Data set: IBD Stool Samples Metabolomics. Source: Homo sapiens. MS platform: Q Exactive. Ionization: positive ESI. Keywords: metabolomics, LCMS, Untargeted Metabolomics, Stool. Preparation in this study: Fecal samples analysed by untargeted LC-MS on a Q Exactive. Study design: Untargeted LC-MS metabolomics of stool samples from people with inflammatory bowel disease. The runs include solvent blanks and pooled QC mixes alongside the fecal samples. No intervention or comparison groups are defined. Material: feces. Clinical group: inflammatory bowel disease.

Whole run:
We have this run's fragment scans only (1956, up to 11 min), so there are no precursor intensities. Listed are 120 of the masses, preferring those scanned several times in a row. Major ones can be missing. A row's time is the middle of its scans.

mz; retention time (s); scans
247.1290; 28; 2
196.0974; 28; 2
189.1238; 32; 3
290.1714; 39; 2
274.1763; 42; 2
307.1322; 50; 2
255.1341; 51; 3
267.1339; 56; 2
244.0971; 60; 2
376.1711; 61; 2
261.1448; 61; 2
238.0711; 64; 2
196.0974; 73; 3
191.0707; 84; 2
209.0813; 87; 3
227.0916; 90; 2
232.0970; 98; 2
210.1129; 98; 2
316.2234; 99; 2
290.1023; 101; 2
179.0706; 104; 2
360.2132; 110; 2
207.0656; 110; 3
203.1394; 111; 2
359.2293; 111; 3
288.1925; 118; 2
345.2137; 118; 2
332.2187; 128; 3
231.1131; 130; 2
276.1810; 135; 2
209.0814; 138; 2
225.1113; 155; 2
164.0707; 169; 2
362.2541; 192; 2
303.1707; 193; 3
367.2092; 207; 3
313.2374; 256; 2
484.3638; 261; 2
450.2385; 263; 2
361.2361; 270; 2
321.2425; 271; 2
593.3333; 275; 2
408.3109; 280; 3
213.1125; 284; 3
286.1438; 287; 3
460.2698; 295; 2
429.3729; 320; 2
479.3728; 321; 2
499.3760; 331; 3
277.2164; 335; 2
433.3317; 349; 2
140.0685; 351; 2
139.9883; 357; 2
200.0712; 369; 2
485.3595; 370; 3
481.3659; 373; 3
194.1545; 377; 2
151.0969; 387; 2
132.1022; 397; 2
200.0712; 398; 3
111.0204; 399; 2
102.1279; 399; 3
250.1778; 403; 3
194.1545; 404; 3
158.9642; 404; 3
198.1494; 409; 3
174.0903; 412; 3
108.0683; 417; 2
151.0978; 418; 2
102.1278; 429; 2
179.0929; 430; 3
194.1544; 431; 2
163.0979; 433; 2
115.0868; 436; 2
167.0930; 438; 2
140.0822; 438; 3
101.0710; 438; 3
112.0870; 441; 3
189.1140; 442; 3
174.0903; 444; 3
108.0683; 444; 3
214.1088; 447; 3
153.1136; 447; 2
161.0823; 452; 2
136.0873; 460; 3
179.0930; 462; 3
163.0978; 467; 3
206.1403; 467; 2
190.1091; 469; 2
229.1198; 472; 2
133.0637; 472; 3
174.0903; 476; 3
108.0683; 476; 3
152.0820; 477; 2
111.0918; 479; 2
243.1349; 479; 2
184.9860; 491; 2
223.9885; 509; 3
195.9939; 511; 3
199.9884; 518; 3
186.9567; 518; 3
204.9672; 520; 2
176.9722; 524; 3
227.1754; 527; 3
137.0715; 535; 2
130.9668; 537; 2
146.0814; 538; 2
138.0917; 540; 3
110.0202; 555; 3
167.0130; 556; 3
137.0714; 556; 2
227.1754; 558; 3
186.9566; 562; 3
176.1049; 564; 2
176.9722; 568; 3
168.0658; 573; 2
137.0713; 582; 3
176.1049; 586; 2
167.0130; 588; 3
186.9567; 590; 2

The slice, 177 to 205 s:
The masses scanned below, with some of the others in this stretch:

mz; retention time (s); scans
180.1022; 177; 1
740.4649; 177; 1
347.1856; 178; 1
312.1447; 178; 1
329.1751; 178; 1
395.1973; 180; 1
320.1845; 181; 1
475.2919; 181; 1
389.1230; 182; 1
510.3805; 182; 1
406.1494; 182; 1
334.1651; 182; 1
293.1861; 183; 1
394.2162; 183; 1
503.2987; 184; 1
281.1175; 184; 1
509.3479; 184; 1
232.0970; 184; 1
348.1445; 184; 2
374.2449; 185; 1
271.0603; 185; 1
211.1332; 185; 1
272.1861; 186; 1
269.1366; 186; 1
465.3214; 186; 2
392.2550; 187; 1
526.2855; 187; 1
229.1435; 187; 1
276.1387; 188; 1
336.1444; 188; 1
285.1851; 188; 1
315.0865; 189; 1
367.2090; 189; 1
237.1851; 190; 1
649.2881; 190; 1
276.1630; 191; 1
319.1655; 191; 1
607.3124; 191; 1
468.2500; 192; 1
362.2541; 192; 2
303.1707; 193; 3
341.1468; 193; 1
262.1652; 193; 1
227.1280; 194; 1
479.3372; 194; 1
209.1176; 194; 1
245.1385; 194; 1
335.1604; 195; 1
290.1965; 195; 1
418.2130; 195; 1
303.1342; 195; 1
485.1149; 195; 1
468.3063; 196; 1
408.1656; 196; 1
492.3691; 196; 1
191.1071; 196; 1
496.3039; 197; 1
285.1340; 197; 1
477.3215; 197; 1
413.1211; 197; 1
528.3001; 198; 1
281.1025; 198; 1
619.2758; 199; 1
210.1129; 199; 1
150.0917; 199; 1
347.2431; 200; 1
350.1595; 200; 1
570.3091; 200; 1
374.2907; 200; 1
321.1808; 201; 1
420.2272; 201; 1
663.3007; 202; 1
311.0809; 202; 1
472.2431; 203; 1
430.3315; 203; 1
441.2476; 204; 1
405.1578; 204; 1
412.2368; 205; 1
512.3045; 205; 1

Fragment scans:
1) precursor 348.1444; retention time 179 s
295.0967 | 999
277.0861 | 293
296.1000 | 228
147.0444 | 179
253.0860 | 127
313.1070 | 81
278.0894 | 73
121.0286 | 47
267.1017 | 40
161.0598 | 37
Likely formula C18H18O6 ([M+NH4]+, ion C18H22NO6+).
Peaks: 313.1070 C18H17O5+ (H2O + NH3 lost) | 295.0967 C18H15O4+ (2 H2O + NH3 lost) | 277.0861 C18H13O3+ | 267.1017 C17H15O3+ | 253.0860 C16H13O3+ | 147.0444 C9H7O2+ | 121.0286 C7H5O2+
Possible structures for C18H18O6 [M+NH4]+ (probability): O=C(O)CCc1ccc(Oc2cc(CCC(=O)O)ccc2O)cc1: 0.09 | O=C(O)CCc1ccc(O)c(-c2cc(CCC(=O)O)ccc2O)c1: 0.08 | O=C(O)CC(c1cccc(O)c1)C(CC(=O)O)c1cccc(O)c1 (in silico): 0.03 | none of these: 0.80

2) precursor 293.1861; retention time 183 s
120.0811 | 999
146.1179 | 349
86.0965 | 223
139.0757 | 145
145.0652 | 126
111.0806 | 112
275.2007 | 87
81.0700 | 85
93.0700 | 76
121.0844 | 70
Likely formula C16H24N2O3 ([M+H]+, ion C16H25N2O3+). Likely class: Carboxylic acids and derivatives.
Peaks: 146.1179 C7H16NO2+ (C9H9NO lost) | 145.0652 C10H9O+ (C6H16N2O2 lost) | 139.0757 C8H11O2+ (C8H14N2O lost) | 120.0811 C8H10N+ (C8H15NO3 lost) | 111.0806 C7H11O+ (C9H14N2O2 lost) | 93.0700 C7H9+ | 86.0965 C5H12N+ | 81.0700 C6H9+
Possible structures for C16H24N2O3 [M+H]+ (probability): COC(=O)C(CC(C)C)NC(=O)C(N)Cc1ccccc1: 0.20 | none of these: 0.80

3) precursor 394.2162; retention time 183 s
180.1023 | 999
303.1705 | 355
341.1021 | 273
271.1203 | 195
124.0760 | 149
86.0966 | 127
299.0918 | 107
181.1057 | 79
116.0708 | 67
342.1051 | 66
Low-mass fragments fit 124.0760 C7H10NO+, 116.0708 C5H10NO2+, 86.0966 C5H12N+. Tentative formulas, best first: C20H32N3O3S+, score 0.21.

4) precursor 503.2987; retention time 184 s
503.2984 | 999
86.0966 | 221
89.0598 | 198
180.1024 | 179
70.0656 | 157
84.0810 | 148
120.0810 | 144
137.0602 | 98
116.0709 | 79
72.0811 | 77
Low-mass fragments fit 137.0602 C8H9O2+, 120.0810 C8H10N+, 116.0709 C5H10NO2+, 89.0598 C4H9O2+, 86.0966 C5H12N+, 84.0810 C5H10N+, 72.0811 C4H10N+, 70.0656 C4H8N+.

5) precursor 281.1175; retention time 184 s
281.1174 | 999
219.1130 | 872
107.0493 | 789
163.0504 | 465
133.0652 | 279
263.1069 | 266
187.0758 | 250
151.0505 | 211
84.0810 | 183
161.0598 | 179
Losses from the precursor: H2O to 263.1069. Low-mass fragments fit 107.0493 C7H7O+, 84.0810 C5H10N+.

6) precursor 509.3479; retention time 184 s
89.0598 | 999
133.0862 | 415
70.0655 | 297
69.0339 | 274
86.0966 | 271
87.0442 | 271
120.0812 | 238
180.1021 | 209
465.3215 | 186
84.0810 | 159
Low-mass fragments fit 133.0862 C6H13O3+, 120.0812 C8H10N+, 89.0598 C4H9O2+, 87.0442 C4H7O2+, 86.0966 C5H12N+, 84.0810 C5H10N+, 70.0655 C4H8N+, 69.0339 C4H5O+.

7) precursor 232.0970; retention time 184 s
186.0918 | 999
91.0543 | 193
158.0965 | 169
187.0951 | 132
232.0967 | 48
Likely formula C13H13NO3 ([M+H]+, ion C13H14NO3+).
Peaks: 232.0967 C13H14NO3+ (precursor) | 186.0918 C12H12NO+ (CH2O2 lost) | 158.0965 C11H12N+ (C2H2O3 lost) | 91.0543 C7H7+ (C6H7NO3 lost)

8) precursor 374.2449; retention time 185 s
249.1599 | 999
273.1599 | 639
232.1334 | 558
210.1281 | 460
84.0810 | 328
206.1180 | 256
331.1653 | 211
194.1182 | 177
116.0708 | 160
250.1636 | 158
Likely formula C21H31N3O3 ([M+H]+, ion C21H32N3O3+). A better scan would help confirm this.
Peaks: 273.1599 C16H21N2O2+ (C5H11NO lost) | 249.1599 C14H21N2O2+ (C7H11NO lost) | 232.1334 C14H18NO2+ (C7H14N2O lost) | 210.1281 C15H16N+ (C6H16N2O3 lost) | 206.1180 C12H16NO2+ (C9H16N2O lost) | 194.1182 C11H16NO2+ (C10H16N2O lost) | 116.0708 C5H10NO2+ | 84.0810 C5H10N+
Possible structures for C21H31N3O3 [M+H]+ (probability): CC(C)(C)c1cc(CNC(Cc2cnc[nH]2)C(=O)O)cc(C(C)(C)C)c1O (in silico): 0.16 | none of these: 0.84

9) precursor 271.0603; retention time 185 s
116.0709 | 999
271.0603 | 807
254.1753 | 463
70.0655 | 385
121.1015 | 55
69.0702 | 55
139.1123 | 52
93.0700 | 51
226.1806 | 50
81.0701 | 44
Low-mass fragments fit 116.0709 C5H10NO2+, 70.0655 C4H8N+, 69.0702 C5H9+.

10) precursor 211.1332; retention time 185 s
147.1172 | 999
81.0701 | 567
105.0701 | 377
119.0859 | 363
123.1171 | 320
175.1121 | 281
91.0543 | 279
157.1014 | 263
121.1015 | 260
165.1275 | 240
A weak lead: FA 12:2;O2, C12H20O4, [M+H-H2O]+.
Peaks: 175.1121 C12H15O+ (2 H2O lost) | 165.1275 C11H17O+ (CH2O2 lost) | 157.1014 C12H13+ (3 H2O lost) | 147.1172 C11H15+ (CH2O2 + H2O lost) | 123.1171 C9H15+ (C3H4O3 lost) | 121.1015 C9H13+ (C3H6O3 lost) | 119.0859 C9H11+ (C3H8O3 lost) | 105.0701 C8H9+ (C4H10O3 lost) | 91.0543 C7H7+ (C5H12O3 lost) | 81.0701 C6H9+ (C6H10O3 lost)

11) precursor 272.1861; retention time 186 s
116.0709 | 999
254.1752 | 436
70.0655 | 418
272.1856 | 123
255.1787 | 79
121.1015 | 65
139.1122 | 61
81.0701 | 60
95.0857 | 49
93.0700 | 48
Likely formula C14H25NO4 ([M+H]+, ion C14H26NO4+). Likely class: Carboxylic acids and derivatives.
Peaks: 272.1856 C14H26NO4+ (precursor) | 254.1752 C14H24NO3+ (H2O lost) | 139.1122 C9H15O+ (C5H11NO3 lost) | 121.1015 C9H13+ (C5H13NO4 lost) | 116.0709 C5H10NO2+ (C9H16O2 lost) | 95.0857 C7H11+ (C7H15NO4 lost) | 93.0700 C7H9+ (C7H17NO4 lost) | 81.0701 C6H9+ (C8H17NO4 lost) | 70.0655 C4H8N+

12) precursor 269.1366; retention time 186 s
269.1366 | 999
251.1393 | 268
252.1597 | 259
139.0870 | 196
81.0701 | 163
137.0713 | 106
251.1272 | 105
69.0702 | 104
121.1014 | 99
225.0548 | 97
Losses from the precursor: H2O to 251.1272. Low-mass fragments fit 139.0870 C7H11N2O+, 137.0713 C7H9N2O+, 81.0701 C6H9+, 69.0702 C5H9+.

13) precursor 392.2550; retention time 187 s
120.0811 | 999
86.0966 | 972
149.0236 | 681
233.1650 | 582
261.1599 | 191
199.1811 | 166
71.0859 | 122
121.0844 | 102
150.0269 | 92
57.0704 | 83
Likely formula C21H33N3O4 ([M+H]+, ion C21H34N3O4+).
Peaks: 261.1599 C15H21N2O2+ (C6H13NO2 lost) | 233.1650 C14H21N2O+ (C7H13NO3 lost) | 199.1811 C11H23N2O+ (C10H11NO3 lost) | 149.0236 C8H5O3+ | 120.0811 C8H10N+ | 86.0966 C5H12N+ | 71.0859 C5H11+ | 57.0704 C4H9+
Possible structures for C21H33N3O4 [M+H]+ (probability): Ile-Phe-Ile, CCC(C)C(N)C(=O)NC(Cc1ccccc1)C(=O)NC(C(=O)O)C(C)CC: 0.09 | Leu-Phe-Ile, CCC(C)C(NC(=O)C(Cc1ccccc1)NC(=O)C(N)CC(C)C)C(=O)O: 0.07 | Leu-Phe-Leu, CC(C)CC(N)C(=O)NC(Cc1ccccc1)C(=O)NC(CC(C)C)C(=O)O: 0.05 | Ile-Phe-Leu, CCC(C)C(N)C(=O)NC(Cc1ccccc1)C(=O)NC(CC(C)C)C(=O)O: 0.03 | none of these: 0.76

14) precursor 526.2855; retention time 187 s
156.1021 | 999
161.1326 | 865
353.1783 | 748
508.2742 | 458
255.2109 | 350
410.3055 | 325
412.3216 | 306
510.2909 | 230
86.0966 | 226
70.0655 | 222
Low-mass fragments fit 161.1326 C12H17+, 156.1021 C8H14NO2+, 86.0966 C5H12N+, 70.0655 C4H8N+.

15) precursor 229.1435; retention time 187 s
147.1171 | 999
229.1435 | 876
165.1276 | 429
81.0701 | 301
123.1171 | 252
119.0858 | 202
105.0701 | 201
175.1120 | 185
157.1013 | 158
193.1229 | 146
Elutes with scan 10, and the two masses fit one molecule, C12H20O4, as [M+H-H2O]+ there and [M+H]+ here. From this scan alone: Losses from the precursor: 2 H2O to 193.1229, 3 H2O to 175.1120, CH2O2 + H2O to 165.1276. Low-mass fragments fit 165.1276 C11H17O+, 123.1171 C9H15+, 81.0701 C6H9+.

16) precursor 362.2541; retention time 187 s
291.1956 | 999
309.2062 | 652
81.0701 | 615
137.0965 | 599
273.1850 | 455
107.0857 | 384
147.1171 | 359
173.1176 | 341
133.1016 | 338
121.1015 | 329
Likely formula C18H32O6 ([M+NH4]+, ion C18H36NO6+).
Peaks: 309.2062 C18H29O4+ (2 H2O + NH3 lost) | 291.1956 C18H27O3+ | 273.1850 C18H25O2+ | 173.1176 C9H17O3+ (C9H19NO3 lost) | 147.1171 C11H15+ | 137.0965 C9H13O+ | 133.1016 C10H13+ | 121.1015 C9H13+ | 107.0857 C8H11+ | 81.0701 C6H9+
Possible structures for C18H32O6 [M+NH4]+ (probability): delta14-10-PhytoF, CCC(O)C=CC1OC(C(O)CCCCCCCC(=O)O)CC1O: 0.13 | delta14-9-PhytoF, CCC(O)C=CC(O)C1CC(O)C(CCCCCCCC(=O)O)O1: 0.09 | delta10-13-PhytoF, CCC1OC(C(O)C=CC(O)CCCCCCCC(=O)O)CC1O: 0.04 | FA 18:2+4O, CCC(O)C1CC(O)C(C=CC(O)CCCCCCCC(=O)O)O1: 0.04 | none of these: 0.70

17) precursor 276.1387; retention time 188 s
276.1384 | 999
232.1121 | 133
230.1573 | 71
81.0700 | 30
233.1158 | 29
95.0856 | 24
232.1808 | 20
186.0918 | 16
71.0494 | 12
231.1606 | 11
Tentative composition C19H18NO+.
Peaks: 276.1384 C19H18NO+ (precursor) | 232.1121 C17H14N+ (C2H4O lost) | 186.0918 C12H12NO+ (C7H6 lost) | 95.0856 C7H11+ (C12H7NO lost) | 81.0700 C6H9+ (C13H9NO lost) | 71.0494 C4H7O+

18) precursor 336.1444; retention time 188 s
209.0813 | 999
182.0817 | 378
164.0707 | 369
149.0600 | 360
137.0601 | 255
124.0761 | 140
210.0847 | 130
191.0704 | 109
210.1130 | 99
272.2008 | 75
Ion formula C17H22NO6+; adduct and structure open.
Peaks: 210.1130 C11H16NO3+ (C6H6O3 lost) | 209.0813 C11H13O4+ (C6H9NO2 lost) | 191.0704 C11H11O3+ (C6H11NO3 lost) | 182.0817 C9H12NO3+ (C8H10O3 lost) | 164.0707 C9H10NO2+ (C8H12O4 lost) | 149.0600 C9H9O2+ (C8H13NO4 lost) | 137.0601 C8H9O2+ (C9H13NO4 lost) | 124.0761 C7H10NO+

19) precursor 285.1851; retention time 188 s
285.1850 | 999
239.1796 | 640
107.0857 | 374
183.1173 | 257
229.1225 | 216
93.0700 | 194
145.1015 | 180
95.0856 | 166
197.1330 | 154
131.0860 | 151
Losses from the precursor: CH2O2 to 239.1796, C4H8 to 229.1225. Low-mass fragments fit 145.1015 C11H13+, 131.0860 C10H11+, 107.0857 C8H11+, 95.0856 C7H11+, 93.0700 C7H9+.

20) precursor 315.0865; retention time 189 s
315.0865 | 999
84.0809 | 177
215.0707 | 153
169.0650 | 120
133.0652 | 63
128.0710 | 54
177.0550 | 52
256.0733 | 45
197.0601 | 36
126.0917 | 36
Low-mass fragments fit 128.0710 C6H10NO2+, 126.0917 C7H12NO+, 84.0809 C5H10N+.

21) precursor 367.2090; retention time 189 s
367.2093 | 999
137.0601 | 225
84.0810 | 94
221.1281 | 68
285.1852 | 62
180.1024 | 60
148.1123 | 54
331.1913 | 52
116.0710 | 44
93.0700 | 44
Appears at about the same time as scan 16, and together they fit one molecule, C18H32O6, as [M+NH4]+ there and [M+Na]+ here. From this scan alone: Low-mass fragments fit 148.1123 C10H14N+, 137.0601 C8H9O2+, 116.0710 C5H10NO2+, 93.0700 C7H9+, 84.0810 C5H10N+.

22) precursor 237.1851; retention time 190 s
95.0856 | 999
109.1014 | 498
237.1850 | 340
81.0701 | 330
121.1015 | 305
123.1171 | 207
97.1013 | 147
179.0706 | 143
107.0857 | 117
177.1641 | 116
Likely formula C15H24O2 ([M+H]+, ion C15H25O2+).
Peaks: 237.1850 C15H25O2+ (precursor) | 177.1641 C13H21+ (C2H4O2 lost) | 123.1171 C9H15+ (C6H10O2 lost) | 121.1015 C9H13+ (C6H12O2 lost) | 109.1014 C8H13+ (C7H12O2 lost) | 107.0857 C8H11+ (C7H14O2 lost) | 97.1013 C7H13+ (C8H12O2 lost) | 95.0856 C7H11+ (C8H14O2 lost) | 81.0701 C6H9+ (C9H16O2 lost)

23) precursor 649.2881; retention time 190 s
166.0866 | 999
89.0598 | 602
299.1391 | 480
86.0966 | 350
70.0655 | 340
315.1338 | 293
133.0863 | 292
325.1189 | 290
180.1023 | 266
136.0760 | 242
Likely formula C34H40N4O9 ([M+H]+, ion C34H41N4O9+). Likely class: Tetrapyrroles and derivatives.
Peaks: 325.1189 C18H17N2O4+ | 315.1338 C17H19N2O4+ | 299.1391 C17H19N2O3+ | 180.1023 C10H14NO2+ | 166.0866 C9H12NO2+ | 136.0760 C8H10NO+ | 86.0966 C5H12N+ | 70.0655 C4H8N+
Possible structures for C34H40N4O9 [M+H]+ (probability): CC1=C(CCO)C(=O)NC1Cc1[nH]c(C2c3[nH]c(Cc4[nH]c(C=O)c(C)c4CCO)c(C)c3C(=O)C2C(=O)O)c(CCC(=O)O)c1C (in silico): 0.17 | none of these: 0.83

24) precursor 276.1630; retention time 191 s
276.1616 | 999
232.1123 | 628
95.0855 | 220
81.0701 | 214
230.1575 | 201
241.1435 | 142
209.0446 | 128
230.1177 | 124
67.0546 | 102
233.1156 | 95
Tentative composition C13H26NO3S+.
Peaks: 276.1616 C13H26NO3S+ (precursor) | 230.1575 C12H24NOS+ (CH2O2 lost) | 95.0855 C7H11+ (C6H15NO3S lost) | 81.0701 C6H9+ (C7H17NO3S lost) | 67.0546 C5H7+

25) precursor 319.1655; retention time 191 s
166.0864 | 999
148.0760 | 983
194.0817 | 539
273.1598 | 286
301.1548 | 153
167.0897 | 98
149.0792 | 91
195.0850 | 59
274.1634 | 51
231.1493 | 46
Likely formula C17H22N2O4 ([M+H]+, ion C17H23N2O4+).
Peaks: 301.1548 C17H21N2O3+ (H2O lost) | 273.1598 C16H21N2O2+ (CH2O2 lost) | 231.1493 C14H19N2O+ (C3H4O3 lost) | 194.0817 C10H12NO3+ (C7H11NO lost) | 166.0864 C9H12NO2+ (C8H11NO2 lost) | 148.0760 C9H10NO+ (C8H13NO3 lost)

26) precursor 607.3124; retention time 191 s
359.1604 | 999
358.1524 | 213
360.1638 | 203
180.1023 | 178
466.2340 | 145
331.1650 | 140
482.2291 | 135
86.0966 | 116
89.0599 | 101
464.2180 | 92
Likely formula C33H42N4O7 ([M+H]+, ion C33H43N4O7+).
Peaks: 482.2291 C26H32N3O6+ (C7H11NO lost) | 466.2340 C26H32N3O5+ (C7H11NO2 lost) | 464.2180 C26H30N3O5+ (C7H13NO2 lost) | 359.1604 C19H23N2O5+ | 358.1524 C19H22N2O5+• | 331.1650 C18H23N2O4+ | 180.1023 C10H14NO2+ | 86.0966 C5H12N+

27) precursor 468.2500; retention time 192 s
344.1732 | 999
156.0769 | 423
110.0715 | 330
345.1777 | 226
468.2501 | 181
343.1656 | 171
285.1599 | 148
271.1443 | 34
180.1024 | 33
Tentative composition C26H34N3O5+. A better scan would help confirm this.
Peaks: 468.2501 C26H34N3O5+ (precursor) | 344.1732 C19H24N2O4+• | 343.1656 C19H23N2O4+ (C7H11NO lost) | 285.1599 C17H21N2O2+ (C9H13NO3 lost) | 156.0769 C6H10N3O2+ | 110.0715 C5H8N3+

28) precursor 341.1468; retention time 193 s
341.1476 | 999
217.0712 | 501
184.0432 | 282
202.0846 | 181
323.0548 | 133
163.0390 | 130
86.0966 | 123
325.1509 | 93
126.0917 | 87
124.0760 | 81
Elutes with scan 25, and together they fit one molecule, C17H22N2O4, as [M+H]+ there and [M+Na]+ here. That would make the ion C17H22N2NaO4+.
Peaks: 341.1476 C17H22N2NaO4+ (precursor) | 217.0712 C10H12NNaO3+• | 202.0846 C10H13NNaO2+ (C7H9NO2 lost) | 163.0390 C9H7O3+ (C8H15N2NaO lost) | 126.0917 C7H12NO+ | 124.0760 C7H10NO+ | 86.0966 C5H12N+

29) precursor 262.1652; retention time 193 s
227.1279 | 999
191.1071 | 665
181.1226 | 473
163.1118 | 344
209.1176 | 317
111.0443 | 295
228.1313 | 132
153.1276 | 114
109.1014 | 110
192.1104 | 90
Likely formula C12H20O5 ([M+NH4]+, ion C12H24NO5+).
Peaks: 227.1279 C12H19O4+ (H2O + NH3 lost) | 209.1176 C12H17O3+ (2 H2O + NH3 lost) | 191.1071 C12H15O2+ | 181.1226 C11H17O2+ | 163.1118 C11H15O+ | 153.1276 C10H17O+ (C2H7NO4 lost) | 111.0443 C6H7O2+ | 109.1014 C8H13+ (C4H11NO5 lost)

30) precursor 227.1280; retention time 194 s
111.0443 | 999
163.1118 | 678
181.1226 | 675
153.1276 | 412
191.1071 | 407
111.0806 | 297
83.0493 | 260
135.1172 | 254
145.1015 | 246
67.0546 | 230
Elutes with scan 29, and together they fit one molecule, C12H20O5, as [M+NH4]+ there and [M+H-H2O]+ here. That would make the ion C12H19O4+.
Peaks: 191.1071 C12H15O2+ (2 H2O lost) | 181.1226 C11H17O2+ (CH2O2 lost) | 163.1118 C11H15O+ (CH2O2 + H2O lost) | 153.1276 C10H17O+ (C2H2O3 lost) | 145.1015 C11H13+ | 135.1172 C10H15+ (C2H4O4 lost) | 111.0806 C7H11O+ (C5H8O3 lost) | 111.0443 C6H7O2+ (C6H12O2 lost) | 83.0493 C5H7O+ (C7H12O3 lost) | 67.0546 C5H7+ (C7H12O4 lost)

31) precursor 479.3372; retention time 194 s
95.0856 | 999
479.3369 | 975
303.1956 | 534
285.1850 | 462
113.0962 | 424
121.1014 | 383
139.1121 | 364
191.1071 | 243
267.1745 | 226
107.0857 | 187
Likely formula C28H46O6 ([M+H]+, ion C28H47O6+).
Peaks: 479.3369 C28H47O6+ (precursor) | 303.1956 C19H27O3+ (C9H20O3 lost) | 191.1071 C12H15O2+ | 139.1121 C9H15O+ | 121.1014 C9H13+ | 113.0962 C7H13O+ | 107.0857 C8H11+ | 95.0856 C7H11+
Possible structures for C28H46O6 [M+H]+ (probability): CC(C)(O)CCCC(O)C(C)(O)C1CCC2C3=CC(=O)C4CC(O)C(O)CC4(C)C3CCC21C (in silico): 0.07 | CC(C)C(C)CC(O)C(C)(O)C1CCC2(O)C3=CC(=O)C4CC(O)C(O)CC4(C)C3CCC12C: 0.04 | CC(C)(C)CCC(O)C(C)(O)C1CCC2(O)C3=CC(=O)C4CC(O)C(O)CC4(C)C3CCC12C: 0.03 | none of these: 0.86

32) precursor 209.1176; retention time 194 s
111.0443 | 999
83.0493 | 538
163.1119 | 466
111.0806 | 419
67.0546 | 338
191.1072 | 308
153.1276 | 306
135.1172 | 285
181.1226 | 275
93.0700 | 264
Appears at about the same time as scan 29, and together they fit one molecule, C12H20O5, as [M+NH4]+ there and [M+H-2H2O]+ here. That would make the ion C12H17O3+.
Peaks: 191.1072 C12H15O2+ (H2O lost) | 181.1226 C11H17O2+ (CO lost) | 163.1119 C11H15O+ (CH2O2 lost) | 153.1276 C10H17O+ (C2O2 lost) | 135.1172 C10H15+ (C2H2O3 lost) | 111.0806 C7H11O+ (C5H6O2 lost) | 111.0443 C6H7O2+ (C6H10O lost) | 93.0700 C7H9+ (C5H8O3 lost) | 83.0493 C5H7O+ (C7H10O2 lost) | 67.0546 C5H7+ (C7H10O3 lost)

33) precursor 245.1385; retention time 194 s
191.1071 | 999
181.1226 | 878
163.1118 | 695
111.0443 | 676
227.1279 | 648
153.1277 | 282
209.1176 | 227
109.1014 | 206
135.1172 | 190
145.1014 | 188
Comes out with scan 29, and the two masses fit one molecule, C12H20O5, as [M+NH4]+ there and [M+H]+ here. The ion is then C12H21O5+.
Peaks: 227.1279 C12H19O4+ (H2O lost) | 209.1176 C12H17O3+ (2 H2O lost) | 191.1071 C12H15O2+ (3 H2O lost) | 181.1226 C11H17O2+ (CH2O2 + H2O lost) | 163.1118 C11H15O+ | 153.1277 C10H17O+ (C2H4O4 lost) | 145.1014 C11H13+ | 135.1172 C10H15+ (C2H6O5 lost) | 111.0443 C6H7O2+ (C6H14O3 lost) | 109.1014 C8H13+ (C4H8O5 lost)

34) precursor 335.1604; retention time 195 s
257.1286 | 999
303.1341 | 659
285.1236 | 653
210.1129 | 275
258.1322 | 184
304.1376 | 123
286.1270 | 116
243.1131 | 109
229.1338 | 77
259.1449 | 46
Likely formula C17H22N2O5 ([M+H]+, ion C17H23N2O5+).
Peaks: 303.1341 C16H19N2O4+ (CH4O lost) | 285.1236 C16H17N2O3+ | 259.1449 C15H19N2O2+ (C2H4O3 lost) | 257.1286 C15H17N2O2+ (C2H6O3 lost) | 243.1131 C14H15N2O2+ (C3H8O3 lost) | 229.1338 C14H17N2O+ (C3H6O4 lost) | 210.1129 C11H16NO3+ (C6H7NO2 lost)

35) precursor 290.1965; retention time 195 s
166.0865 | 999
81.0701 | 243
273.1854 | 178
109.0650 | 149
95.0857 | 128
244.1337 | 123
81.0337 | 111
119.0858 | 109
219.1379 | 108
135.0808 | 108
Tentative composition C14H28NO5+. Another ion of the same compound would help confirm this.
Peaks: 219.1379 C14H19O2+ | 135.0808 C9H11O+ | 119.0858 C9H11+ | 109.0650 C7H9O+ | 95.0857 C7H11+ (C7H17NO5 lost) | 81.0701 C6H9+ | 81.0337 C5H5O+

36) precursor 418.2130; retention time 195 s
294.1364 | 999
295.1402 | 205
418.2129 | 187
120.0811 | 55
Tentative composition C20H33N3NaO3S+. Another ion of the same compound would help confirm this.

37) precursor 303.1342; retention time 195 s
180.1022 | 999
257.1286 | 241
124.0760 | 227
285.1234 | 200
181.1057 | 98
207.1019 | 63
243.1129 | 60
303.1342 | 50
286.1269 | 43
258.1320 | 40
Ion formula C16H19N2O4+; adduct and structure open.
Peaks: 303.1342 C16H19N2O4+ (precursor) | 285.1234 C16H17N2O3+ (H2O lost) | 257.1286 C15H17N2O2+ (CH2O2 lost) | 243.1129 C14H15N2O2+ (C2H4O2 lost) | 207.1019 C12H15O3+ (C4H4N2O lost) | 180.1022 C10H14NO2+ (C6H5NO2 lost) | 124.0760 C7H10NO+ (C9H9NO3 lost)

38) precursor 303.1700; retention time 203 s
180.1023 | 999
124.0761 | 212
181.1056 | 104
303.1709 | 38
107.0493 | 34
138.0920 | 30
Tentative composition C17H23N2O3+.
Peaks: 303.1709 C17H23N2O3+ (precursor) | 180.1023 C10H14NO2+ (C7H9NO lost) | 124.0761 C7H10NO+ (C10H13NO2 lost)

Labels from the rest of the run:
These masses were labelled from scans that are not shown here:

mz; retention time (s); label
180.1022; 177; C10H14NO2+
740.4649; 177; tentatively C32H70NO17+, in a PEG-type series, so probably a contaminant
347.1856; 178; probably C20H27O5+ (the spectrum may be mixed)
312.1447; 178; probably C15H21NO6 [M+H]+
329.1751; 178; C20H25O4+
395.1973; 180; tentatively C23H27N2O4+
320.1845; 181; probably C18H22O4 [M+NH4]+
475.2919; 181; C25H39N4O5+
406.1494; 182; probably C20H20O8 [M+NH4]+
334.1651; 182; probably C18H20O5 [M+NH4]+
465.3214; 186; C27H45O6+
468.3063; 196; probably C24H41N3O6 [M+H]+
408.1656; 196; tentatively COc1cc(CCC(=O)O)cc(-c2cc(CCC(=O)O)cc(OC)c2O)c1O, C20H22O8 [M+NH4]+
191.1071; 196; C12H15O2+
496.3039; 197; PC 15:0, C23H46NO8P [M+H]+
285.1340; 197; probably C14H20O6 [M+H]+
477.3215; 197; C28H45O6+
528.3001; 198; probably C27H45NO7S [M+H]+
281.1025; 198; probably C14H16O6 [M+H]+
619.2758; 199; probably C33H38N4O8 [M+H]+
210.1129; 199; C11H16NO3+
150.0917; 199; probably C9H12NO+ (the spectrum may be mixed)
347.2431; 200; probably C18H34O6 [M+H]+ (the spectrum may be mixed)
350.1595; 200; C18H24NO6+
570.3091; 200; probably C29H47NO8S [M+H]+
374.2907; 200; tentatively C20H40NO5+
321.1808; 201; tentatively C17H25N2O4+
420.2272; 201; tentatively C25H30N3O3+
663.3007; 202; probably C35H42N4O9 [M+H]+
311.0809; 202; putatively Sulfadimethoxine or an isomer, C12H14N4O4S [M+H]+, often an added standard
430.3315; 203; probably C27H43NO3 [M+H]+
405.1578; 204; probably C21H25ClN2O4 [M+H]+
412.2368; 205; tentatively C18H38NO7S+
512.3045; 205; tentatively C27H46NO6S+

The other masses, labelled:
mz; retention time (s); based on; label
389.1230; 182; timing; probably [M+H]+ of the molecule that gives 406.1494 (C20H20O8)
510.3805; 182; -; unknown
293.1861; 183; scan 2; probably C16H24N2O3 [M+H]+
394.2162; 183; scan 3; unknown
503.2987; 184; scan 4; unknown
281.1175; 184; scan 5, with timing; probably [M+H-2H2O]+ of the molecule that gives 334.1651 (C18H20O5)
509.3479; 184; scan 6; unknown
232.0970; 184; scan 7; probably C13H13NO3 [M+H]+
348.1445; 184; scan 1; probably C18H18O6 [M+NH4]+
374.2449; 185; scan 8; probably C21H31N3O3 [M+H]+
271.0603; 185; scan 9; unknown
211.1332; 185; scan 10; tentatively FA 12:2;O2, C12H20O4 [M+H-H2O]+
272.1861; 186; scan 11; probably C14H25NO4 [M+H]+
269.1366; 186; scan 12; unknown
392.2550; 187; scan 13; probably C21H33N3O4 [M+H]+
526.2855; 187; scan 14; unknown
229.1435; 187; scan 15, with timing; probably [M+H]+ of the molecule that gives 211.1332 (tentatively FA 12:2;O2)
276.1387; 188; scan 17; tentatively C19H18NO+
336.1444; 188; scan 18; C17H22NO6+
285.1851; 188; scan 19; unknown
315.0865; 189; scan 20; unknown
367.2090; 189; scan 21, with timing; probably [M+Na]+ of the molecule that gives 362.2541 (C18H32O6)
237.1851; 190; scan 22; probably C15H24O2 [M+H]+
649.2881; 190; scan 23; probably C34H40N4O9 [M+H]+
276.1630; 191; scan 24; tentatively C13H26NO3S+
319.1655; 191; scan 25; probably C17H22N2O4 [M+H]+
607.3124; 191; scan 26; probably C33H42N4O7 [M+H]+
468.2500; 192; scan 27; tentatively C26H34N3O5+
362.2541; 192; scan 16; probably C18H32O6 [M+NH4]+
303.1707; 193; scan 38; tentatively C17H23N2O3+
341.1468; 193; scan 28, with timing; probably [M+Na]+ of the molecule that gives 319.1655 (C17H22N2O4)
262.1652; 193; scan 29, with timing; probably [M+NH4]+ of the molecule that gives 245.1385 (C12H20O5)
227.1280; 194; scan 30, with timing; probably [M+H-H2O]+ of the molecule that gives 245.1385 (C12H20O5)
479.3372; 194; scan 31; probably C28H46O6 [M+H]+
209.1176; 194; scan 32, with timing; probably [M+H-2H2O]+ of the molecule that gives 245.1385 (C12H20O5)
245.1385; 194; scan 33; probably C12H20O5 [M+H]+
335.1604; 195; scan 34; probably C17H22N2O5 [M+H]+
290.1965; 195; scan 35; tentatively C14H28NO5+
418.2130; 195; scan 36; tentatively C20H33N3NaO3S+
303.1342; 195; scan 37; C16H19N2O4+
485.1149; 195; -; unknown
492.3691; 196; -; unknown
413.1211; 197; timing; probably [M+Na]+ of the molecule that gives 408.1656 (C20H22O8)
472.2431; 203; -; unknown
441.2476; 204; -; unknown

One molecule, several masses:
- At 182 s, 2 masses probably come from one molecule, C20H20O8: 406.1494 [M+NH4]+ and 389.1230 [M+H]+.
- At 182 s, 2 masses probably come from one molecule, C18H20O5: 334.1651 [M+NH4]+ and 281.1175 [M+H-2H2O]+.
- At 185 s, 2 masses probably come from one molecule, tentatively FA 12:2;O2 (C12H20O4): 211.1332 [M+H-H2O]+ and 229.1435 [M+H]+.
- At 191 s, 2 masses probably come from one molecule, C17H22N2O4: 319.1655 [M+H]+ and 341.1468 [M+Na]+.
- At 192 s, 2 masses probably come from one molecule, C18H32O6: 362.2541 [M+NH4]+ and 367.2090 [M+Na]+.
- At 194 s, 4 masses probably come from one molecule, C12H20O5: 245.1385 [M+H]+, 262.1652 [M+NH4]+, 227.1280 [M+H-H2O]+ and 209.1176 [M+H-2H2O]+.
- At 196 s, 2 masses probably come from one molecule, tentatively COc1cc(CCC(=O)O)cc(-c2cc(CCC(=O)O)cc(OC)c2O)c1O (C20H22O8): 408.1656 [M+NH4]+ and 413.1211 [M+Na]+.